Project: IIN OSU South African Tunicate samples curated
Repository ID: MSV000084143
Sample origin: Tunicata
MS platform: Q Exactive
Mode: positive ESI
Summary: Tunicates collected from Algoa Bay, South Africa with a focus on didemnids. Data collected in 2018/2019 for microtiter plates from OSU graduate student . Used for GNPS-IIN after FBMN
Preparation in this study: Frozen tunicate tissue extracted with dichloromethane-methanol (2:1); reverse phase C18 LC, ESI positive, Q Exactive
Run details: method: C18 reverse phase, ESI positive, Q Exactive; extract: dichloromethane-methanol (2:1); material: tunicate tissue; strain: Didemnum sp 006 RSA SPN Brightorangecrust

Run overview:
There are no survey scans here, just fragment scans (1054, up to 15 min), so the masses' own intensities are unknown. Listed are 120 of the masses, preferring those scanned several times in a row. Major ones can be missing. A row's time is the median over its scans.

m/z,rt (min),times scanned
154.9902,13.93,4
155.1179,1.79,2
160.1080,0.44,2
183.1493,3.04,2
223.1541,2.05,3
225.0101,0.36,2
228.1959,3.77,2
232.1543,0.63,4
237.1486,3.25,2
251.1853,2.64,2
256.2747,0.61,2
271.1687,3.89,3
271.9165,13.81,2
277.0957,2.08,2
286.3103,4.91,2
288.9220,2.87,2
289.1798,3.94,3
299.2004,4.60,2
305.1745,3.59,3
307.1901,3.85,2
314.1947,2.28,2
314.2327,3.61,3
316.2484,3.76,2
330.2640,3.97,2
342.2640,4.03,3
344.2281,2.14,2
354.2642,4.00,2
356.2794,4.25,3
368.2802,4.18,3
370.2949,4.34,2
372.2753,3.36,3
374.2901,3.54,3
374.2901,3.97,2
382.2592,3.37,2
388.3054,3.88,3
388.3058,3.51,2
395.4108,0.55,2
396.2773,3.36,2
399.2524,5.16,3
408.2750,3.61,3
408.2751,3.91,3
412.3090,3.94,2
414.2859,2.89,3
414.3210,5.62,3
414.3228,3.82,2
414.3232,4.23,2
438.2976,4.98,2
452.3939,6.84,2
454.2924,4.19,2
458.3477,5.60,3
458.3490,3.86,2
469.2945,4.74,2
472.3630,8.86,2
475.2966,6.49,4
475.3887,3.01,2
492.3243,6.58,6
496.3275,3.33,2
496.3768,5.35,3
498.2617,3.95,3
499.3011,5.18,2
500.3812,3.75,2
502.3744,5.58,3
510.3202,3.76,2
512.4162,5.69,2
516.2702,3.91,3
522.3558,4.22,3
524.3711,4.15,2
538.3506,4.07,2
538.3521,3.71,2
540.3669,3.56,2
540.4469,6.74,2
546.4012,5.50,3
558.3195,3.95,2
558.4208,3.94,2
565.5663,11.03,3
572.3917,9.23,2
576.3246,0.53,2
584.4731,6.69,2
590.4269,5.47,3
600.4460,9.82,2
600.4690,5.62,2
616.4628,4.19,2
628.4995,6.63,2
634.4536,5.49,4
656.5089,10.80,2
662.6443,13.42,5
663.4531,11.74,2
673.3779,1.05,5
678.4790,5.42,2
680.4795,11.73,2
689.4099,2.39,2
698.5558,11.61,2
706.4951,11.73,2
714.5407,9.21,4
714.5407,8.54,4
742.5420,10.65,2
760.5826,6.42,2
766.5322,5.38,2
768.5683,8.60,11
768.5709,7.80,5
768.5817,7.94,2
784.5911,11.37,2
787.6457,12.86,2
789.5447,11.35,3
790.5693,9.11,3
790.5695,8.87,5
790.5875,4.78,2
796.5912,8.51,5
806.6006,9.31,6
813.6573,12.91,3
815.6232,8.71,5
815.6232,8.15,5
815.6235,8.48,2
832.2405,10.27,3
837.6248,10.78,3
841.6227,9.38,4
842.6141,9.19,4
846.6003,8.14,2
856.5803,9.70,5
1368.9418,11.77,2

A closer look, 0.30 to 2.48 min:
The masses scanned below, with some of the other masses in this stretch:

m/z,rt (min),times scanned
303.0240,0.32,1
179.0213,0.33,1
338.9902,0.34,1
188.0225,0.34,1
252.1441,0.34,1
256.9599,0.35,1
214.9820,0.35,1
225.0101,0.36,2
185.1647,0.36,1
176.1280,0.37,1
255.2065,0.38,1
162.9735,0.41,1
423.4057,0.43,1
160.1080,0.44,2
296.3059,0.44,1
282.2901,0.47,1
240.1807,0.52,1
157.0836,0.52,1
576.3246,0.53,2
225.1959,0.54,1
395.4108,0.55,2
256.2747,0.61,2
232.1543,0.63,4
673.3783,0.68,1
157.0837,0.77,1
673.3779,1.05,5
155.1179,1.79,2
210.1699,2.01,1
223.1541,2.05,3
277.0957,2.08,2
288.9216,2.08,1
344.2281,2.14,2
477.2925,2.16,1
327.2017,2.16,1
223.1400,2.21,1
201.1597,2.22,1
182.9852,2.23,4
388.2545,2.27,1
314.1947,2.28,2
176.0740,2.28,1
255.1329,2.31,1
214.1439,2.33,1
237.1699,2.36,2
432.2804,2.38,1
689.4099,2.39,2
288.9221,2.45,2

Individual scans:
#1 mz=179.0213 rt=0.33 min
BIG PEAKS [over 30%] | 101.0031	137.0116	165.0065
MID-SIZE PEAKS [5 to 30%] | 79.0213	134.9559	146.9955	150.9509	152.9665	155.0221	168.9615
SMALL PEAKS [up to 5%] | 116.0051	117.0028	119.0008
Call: Precursor loses C2H2O to 137.0116. Ranked ion formulas (unconfirmed): C4H8N2O4P+, score 0.10.

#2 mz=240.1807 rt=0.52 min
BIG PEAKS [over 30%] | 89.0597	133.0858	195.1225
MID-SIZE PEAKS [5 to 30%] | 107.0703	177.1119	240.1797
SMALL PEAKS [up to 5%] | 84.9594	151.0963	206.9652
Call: Likely 3,6,9,12-Tetraoxatetradecan-1-ol, CCOCCOCCOCCOCCO (C10H22O5, [M+NH4]+). Class: Organooxygen compounds.
Ranked candidates for C10H22O5 [M+NH4]+: 3,6,9,12-Tetraoxatetradecan-1-ol, CCOCCOCCOCCOCCO: 0.73; other: 0.27
Assigned peaks: 240.1797: C10H26NO5+ (precursor); 195.1225: C8H19O5+ loss of C2H7N; 177.1119: C8H17O4+; 151.0963: C6H15O4+ (*OCCOCCOCCO); 107.0703: C4H11O3+ (*OCCOCCO); 89.0597: C4H9O2+

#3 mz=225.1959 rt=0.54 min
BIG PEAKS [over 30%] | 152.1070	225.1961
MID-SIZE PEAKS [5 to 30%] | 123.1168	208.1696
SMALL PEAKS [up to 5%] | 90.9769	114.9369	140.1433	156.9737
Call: C13H25N2O+; most likely C13H24N2O as [M+H]+. No structure assigned.
Ranked candidates for C13H24N2O [M+H]+: C=C(C)C(=O)NC1CC(C)(C)NC(C)(C)C1: 0.47; 1-(2,2,6,6-tetramethylpiperidin-4-yl)pyrrolidin-2-one, CC1(C)CC(N2CCCC2=O)CC(C)(C)N1: 0.20; N-(2,2,6,6-tetramethylpiperidin-4-yl)but-2-enamide, CC=CC(=O)NC1CC(C)(C)NC(C)(C)C1: 0.06; CC1(C)CC(NC(=O)C2CC2)CC(C)(C)N1: 0.04; other: 0.23
Assigned peaks: 225.1961: C13H25N2O+ (precursor); 208.1696: C13H22NO+ loss of NH3; 152.1070: C9H14NO+ loss of C4H11N; 140.1433: C9H18N+ loss of C4H7NO; 123.1168: C9H15+ loss of C4H10N2O

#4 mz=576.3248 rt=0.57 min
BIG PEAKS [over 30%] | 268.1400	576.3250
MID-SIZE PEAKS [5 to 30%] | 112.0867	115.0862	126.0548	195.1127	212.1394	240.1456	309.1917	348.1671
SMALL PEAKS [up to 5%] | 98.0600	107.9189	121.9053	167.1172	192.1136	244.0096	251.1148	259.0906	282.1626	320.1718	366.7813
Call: Small ions: 115.0862 C5H11N2O+, 112.0867 C5H10N3+.

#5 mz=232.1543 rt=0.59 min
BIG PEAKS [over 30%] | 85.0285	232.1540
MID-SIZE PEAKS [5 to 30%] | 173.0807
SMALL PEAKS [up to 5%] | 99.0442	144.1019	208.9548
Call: [M+H]+ of CAR 4:0, C11H21NO4 (rule-based lipid annotation).
Assigned peaks: 232.1540: C11H22NO4+ (precursor); 173.0807: C8H13O4+ loss of C3H9N; 85.0285: C4H5O2+ loss of C7H17NO2

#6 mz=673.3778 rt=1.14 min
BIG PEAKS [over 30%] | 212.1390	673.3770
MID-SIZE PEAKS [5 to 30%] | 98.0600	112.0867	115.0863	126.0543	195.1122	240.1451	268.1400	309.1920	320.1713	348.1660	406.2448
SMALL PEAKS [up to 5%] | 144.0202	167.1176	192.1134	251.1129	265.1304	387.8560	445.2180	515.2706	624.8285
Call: Small ions: 115.0863 C5H11N2O+, 112.0867 C5H10N3+, 98.0600 C5H8NO+.

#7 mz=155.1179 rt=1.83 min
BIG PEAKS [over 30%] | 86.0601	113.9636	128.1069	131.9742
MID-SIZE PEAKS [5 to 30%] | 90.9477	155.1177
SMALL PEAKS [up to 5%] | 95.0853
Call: C8H15N2O+; most likely C8H14N2O as [M+H]+. No structure assigned.
Ranked candidates for C8H14N2O [M+H]+: 4-propan-2-ylmorpholine-3-carbonitrile, CC(C)N1CCOCC1C#N: 0.14; 2-methyl-2-morpholin-4-ylpropanenitrile, CC(C)(C#N)N1CCOCC1: 0.03; other: 0.83
Assigned peaks: 155.1177: C8H15N2O+ (precursor); 128.1069: C7H14NO+ loss of HCN; 86.0601: C4H8NO+ loss of C4H7N

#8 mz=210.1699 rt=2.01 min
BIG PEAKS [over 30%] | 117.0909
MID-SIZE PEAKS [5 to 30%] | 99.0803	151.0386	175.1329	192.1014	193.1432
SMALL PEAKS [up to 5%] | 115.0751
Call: C9H24NO4+; most likely C9H20O4 as [M+NH4]+. No structure assigned. Class: Organooxygen compounds.
Ranked candidates for C9H20O4 [M+NH4]+: 1-[2-(2-hydroxypropoxy)propoxy]propan-2-ol, CC(O)COCC(C)OCC(C)O: 0.12; 3-[3-(3-hydroxypropoxy)propoxy]propan-1-ol, OCCCOCCCOCCCO: 0.08; other: 0.80
Assigned peaks: 193.1432: C9H21O4+ loss of NH3; 175.1329: C9H19O3+ loss of H2O + NH3; 117.0909: C6H13O2+; 99.0803: C6H11O+

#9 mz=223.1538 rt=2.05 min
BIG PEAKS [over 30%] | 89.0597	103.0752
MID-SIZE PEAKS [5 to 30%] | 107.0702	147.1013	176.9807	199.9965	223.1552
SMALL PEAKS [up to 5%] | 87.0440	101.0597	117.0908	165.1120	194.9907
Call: C10H23O5+; most likely C10H22O5 as [M+H]+. No structure assigned. Class: Organooxygen compounds.
Ranked candidates for C10H22O5 [M+H]+: CC(O)COC(C)COCCOCCO (in silico): 0.11; 2-[2-[2-(2-hydroxyethoxy)ethoxy]propoxy]propan-1-ol, CC(CO)OCC(C)OCCOCCO: 0.09; CC(CO)OC(C)COCCOCCO (in silico): 0.04; other: 0.76
Assigned peaks: 223.1552: C10H23O5+ (precursor); 165.1120: C7H17O4+ loss of C3H6O; 147.1013: C7H15O3+ loss of C3H8O2; 117.0908: C6H13O2+ loss of C4H10O3; 107.0702: C4H11O3+ loss of C6H12O2; 103.0752: C5H11O2+ loss of C5H12O3; 89.0597: C4H9O2+ loss of C6H14O3; 87.0440: C4H7O2+

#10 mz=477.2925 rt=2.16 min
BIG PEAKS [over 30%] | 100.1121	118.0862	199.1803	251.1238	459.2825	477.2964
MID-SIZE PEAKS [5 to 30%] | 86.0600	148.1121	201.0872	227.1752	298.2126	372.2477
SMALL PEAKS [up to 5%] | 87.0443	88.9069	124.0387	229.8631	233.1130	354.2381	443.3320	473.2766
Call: Precursor loses H2O to 459.2825. Small ions: 148.1121 C10H14N+, 118.0862 C5H12NO2+, 100.1121 C6H14N+, 86.0600 C4H8NO+. Ranked ion formulas (unconfirmed): C24H42N2NaO6+, score 0.35.

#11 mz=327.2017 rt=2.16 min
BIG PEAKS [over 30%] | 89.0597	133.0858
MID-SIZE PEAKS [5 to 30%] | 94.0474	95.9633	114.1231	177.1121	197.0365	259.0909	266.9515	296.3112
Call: heptaethylene glycol, OCCOCCOCCOCCOCCOCCOCCO; C14H30O8, [M+H]+. No standard was run. Class: Organooxygen compounds.
Ranked candidates for C14H30O8 [M+H]+: heptaethylene glycol, OCCOCCOCCOCCOCCOCCOCCO: 0.95; other: 0.05
Assigned peaks: 177.1121: C8H17O4+ (*CCOCCOCCOCCO); 133.0858: C6H13O3+ (*CCOCCOCCO); 89.0597: C4H9O2+ (*CCOCCO)

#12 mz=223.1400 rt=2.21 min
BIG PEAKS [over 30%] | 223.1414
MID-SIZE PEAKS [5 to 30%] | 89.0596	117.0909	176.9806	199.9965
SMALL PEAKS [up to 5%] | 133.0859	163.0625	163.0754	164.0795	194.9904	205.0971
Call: Small ions: 89.0596 C4H9O2+. Often a marker: 89.0596 (polyethylene glycol unit); isomers are possible.

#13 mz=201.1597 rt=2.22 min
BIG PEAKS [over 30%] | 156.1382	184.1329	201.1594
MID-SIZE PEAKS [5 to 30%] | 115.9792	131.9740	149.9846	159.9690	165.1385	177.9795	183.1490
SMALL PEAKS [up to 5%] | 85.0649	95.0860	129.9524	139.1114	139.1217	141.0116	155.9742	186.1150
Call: C10H21N2O2+; most likely C10H20N2O2 as [M+H]+. No structure assigned.
Ranked candidates for C10H20N2O2 [M+H]+: 3-methyl-2-(pentanoylamino)butanamide, CCCCC(=O)NC(C(N)=O)C(C)C: 0.07; 2-(2,2-dimethylpropanoylamino)-3-methylbutanamide, CC(C)C(NC(=O)C(C)(C)C)C(N)=O: 0.07; 3-methyl-2-(3-methylbutanoylamino)butanamide, CC(C)CC(=O)NC(C(N)=O)C(C)C: 0.04; other: 0.82
Assigned peaks: 201.1594: C10H21N2O2+ (precursor); 184.1329: C10H18NO2+ loss of NH3; 183.1490: C10H19N2O+ loss of H2O; 165.1385: C10H17N2+ loss of 2 H2O; 156.1382: C9H18NO+ loss of CH3NO; 85.0649: C5H9O+ loss of C5H12N2O

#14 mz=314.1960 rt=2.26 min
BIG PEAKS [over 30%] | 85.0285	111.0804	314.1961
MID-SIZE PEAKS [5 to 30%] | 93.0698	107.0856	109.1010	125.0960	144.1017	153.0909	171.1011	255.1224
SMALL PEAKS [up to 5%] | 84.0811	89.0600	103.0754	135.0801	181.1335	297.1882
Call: Fragments are those of a acylcarnitine. Mass fits CAR 9:2;O, C16H27NO5, as [M+H]+.
Assigned peaks: 314.1961: C16H28NO5+ (precursor); 255.1224: C13H19O5+ loss of C3H9N; 171.1011: C9H15O3+ loss of C7H13NO2; 153.0909: C9H13O2+ loss of C7H15NO3; 144.1017: C7H14NO2+ loss of C9H14O3; 135.0801: C9H11O+ loss of C7H17NO4; 125.0960: C8H13O+ loss of C8H15NO4; 111.0804: C7H11O+; 109.1010: C8H13+; 107.0856: C8H11+; 93.0698: C7H9+; 85.0285: C4H5O2+

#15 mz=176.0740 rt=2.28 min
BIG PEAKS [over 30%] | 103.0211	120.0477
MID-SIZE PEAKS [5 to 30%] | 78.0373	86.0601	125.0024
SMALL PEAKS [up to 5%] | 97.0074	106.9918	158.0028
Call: C7H14NO2S+; most likely C7H13NO2S as [M+H]+. No structure assigned.
Ranked candidates for C7H13NO2S [M+H]+: S-(2-acetamidoethyl) propanethioate, CCC(=O)SCCNC(C)=O (in silico): 0.15; S-[2-(propanoylamino)ethyl] ethanethioate, CCC(=O)NCCSC(C)=O: 0.04; other: 0.81
Assigned peaks: 120.0477: C4H10NOS+ loss of C3H4O; 103.0211: C4H7OS+ loss of C3H7NO; 86.0601: C4H8NO+ loss of C3H6OS; 78.0373: C2H8NS+ loss of C5H6O2

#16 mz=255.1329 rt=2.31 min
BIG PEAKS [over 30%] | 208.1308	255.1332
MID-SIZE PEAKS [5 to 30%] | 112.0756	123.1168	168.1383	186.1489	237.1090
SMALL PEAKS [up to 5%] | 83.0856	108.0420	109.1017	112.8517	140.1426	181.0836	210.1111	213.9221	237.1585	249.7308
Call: Small ions: 168.1383 C10H18NO+, 123.1168 C9H15+.

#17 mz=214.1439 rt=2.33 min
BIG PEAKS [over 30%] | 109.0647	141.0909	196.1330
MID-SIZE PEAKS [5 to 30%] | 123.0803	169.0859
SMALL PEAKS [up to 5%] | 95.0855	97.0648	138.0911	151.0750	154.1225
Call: C11H20NO3+; most likely C11H19NO3 as [M+H]+. No structure assigned.
Assigned peaks: 196.1330: C11H18NO2+ loss of H2O; 169.0859: C9H13O3+ loss of C2H7N; 141.0909: C8H13O2+ loss of C3H7NO; 123.0803: C8H11O+ loss of C3H9NO2; 109.0647: C7H9O+ loss of C4H11NO2; 95.0855: C7H11+ loss of C4H9NO3

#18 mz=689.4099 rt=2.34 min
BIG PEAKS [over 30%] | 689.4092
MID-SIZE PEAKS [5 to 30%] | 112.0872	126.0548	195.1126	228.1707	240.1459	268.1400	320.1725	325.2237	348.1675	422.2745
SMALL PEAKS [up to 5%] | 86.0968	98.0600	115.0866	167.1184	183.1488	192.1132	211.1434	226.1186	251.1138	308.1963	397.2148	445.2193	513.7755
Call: Small ions: 167.1184 C9H15N2O+, 115.0866 C5H11N2O+, 98.0600 C5H8NO+, 86.0968 C5H12N+.

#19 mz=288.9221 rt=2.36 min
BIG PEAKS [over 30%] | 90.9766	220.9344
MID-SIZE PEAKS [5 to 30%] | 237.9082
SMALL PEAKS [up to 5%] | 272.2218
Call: Reads as inorganic or metal-containing ion.

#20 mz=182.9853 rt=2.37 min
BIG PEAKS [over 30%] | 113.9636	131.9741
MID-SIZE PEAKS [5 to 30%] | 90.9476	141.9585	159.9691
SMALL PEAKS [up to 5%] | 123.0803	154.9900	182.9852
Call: Reads as inorganic or metal-containing ion.

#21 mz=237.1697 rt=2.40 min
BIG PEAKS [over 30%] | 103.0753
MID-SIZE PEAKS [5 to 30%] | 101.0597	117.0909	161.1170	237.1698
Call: C11H25O5+; most likely C11H24O5 as [M+H]+. No structure assigned. Class: Organooxygen compounds.
Ranked candidates for C11H24O5 [M+H]+: CC(O)COC(C)COC(C)COCCO: 0.29; CC(CO)OCC(C)OCC(C)OCCO (in silico): 0.06; other: 0.65
Assigned peaks: 237.1698: C11H25O5+ (precursor); 161.1170: C8H17O3+ loss of C3H8O2; 117.0909: C6H13O2+ loss of C5H12O3; 103.0753: C5H11O2+ loss of C6H14O3; 101.0597: C5H9O2+

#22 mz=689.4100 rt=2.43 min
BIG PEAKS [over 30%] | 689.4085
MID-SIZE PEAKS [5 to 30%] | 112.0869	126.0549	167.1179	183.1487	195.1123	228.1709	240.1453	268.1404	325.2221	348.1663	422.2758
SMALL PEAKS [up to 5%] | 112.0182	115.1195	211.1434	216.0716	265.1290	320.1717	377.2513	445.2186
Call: Small ions: 167.1179 C9H15N2O+, 126.0549 C6H8NO2+, 112.0869 C5H10N3+.

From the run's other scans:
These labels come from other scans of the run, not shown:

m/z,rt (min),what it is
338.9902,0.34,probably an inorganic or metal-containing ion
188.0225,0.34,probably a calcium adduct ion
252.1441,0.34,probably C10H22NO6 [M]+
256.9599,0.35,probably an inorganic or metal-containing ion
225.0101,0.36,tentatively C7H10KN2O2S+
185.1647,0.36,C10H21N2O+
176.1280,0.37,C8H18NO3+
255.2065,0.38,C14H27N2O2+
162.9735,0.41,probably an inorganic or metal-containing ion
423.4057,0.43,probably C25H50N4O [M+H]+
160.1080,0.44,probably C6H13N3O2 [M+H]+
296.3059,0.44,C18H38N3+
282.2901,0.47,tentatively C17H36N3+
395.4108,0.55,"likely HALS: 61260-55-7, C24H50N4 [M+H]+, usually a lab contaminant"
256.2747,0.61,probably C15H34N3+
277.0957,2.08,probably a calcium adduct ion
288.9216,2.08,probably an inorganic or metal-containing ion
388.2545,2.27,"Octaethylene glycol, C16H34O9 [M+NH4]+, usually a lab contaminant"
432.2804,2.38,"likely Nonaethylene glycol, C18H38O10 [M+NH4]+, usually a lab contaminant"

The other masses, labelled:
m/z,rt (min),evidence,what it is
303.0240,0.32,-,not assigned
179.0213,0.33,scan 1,not assigned
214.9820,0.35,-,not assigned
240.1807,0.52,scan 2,"likely 3,6,9,12-Tetraoxatetradecan-1-ol, C10H22O5 [M+NH4]+, usually a lab contaminant"
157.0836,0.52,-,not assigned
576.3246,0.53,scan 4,not assigned
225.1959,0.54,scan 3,probably C13H24N2O [M+H]+
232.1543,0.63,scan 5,"CAR 4:0, C11H21NO4 [M+H]+"
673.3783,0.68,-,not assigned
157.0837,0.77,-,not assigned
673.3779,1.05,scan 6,not assigned
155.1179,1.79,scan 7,probably C8H14N2O [M+H]+
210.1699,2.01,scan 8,probably C9H20O4 [M+NH4]+
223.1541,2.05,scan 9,probably C10H22O5 [M+H]+
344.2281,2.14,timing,"probably [M+NH4]+ of the molecule that gives 327.2017 (heptaethylene glycol), usually a lab contaminant"
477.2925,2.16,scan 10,not assigned
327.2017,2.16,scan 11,"heptaethylene glycol, C14H30O8 [M+H]+, usually a lab contaminant"
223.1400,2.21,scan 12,not assigned
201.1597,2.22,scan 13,probably C10H20N2O2 [M+H]+
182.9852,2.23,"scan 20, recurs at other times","probably an inorganic or metal-containing ion (perhaps background, or a peak's tail)"
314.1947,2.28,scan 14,"CAR 9:2;O, C16H27NO5 [M+H]+"
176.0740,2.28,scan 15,probably C7H13NO2S [M+H]+
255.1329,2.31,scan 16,not assigned
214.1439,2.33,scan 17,probably C11H19NO3 [M+H]+
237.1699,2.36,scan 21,probably C11H24O5 [M+H]+
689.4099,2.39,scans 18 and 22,not assigned
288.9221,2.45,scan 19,probably an inorganic or metal-containing ion

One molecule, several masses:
- At 2.16 min, 2 masses probably come from one molecule, heptaethylene glycol (C14H30O8), usually a lab contaminant: 327.2017 [M+H]+ and 344.2281 [M+NH4]+.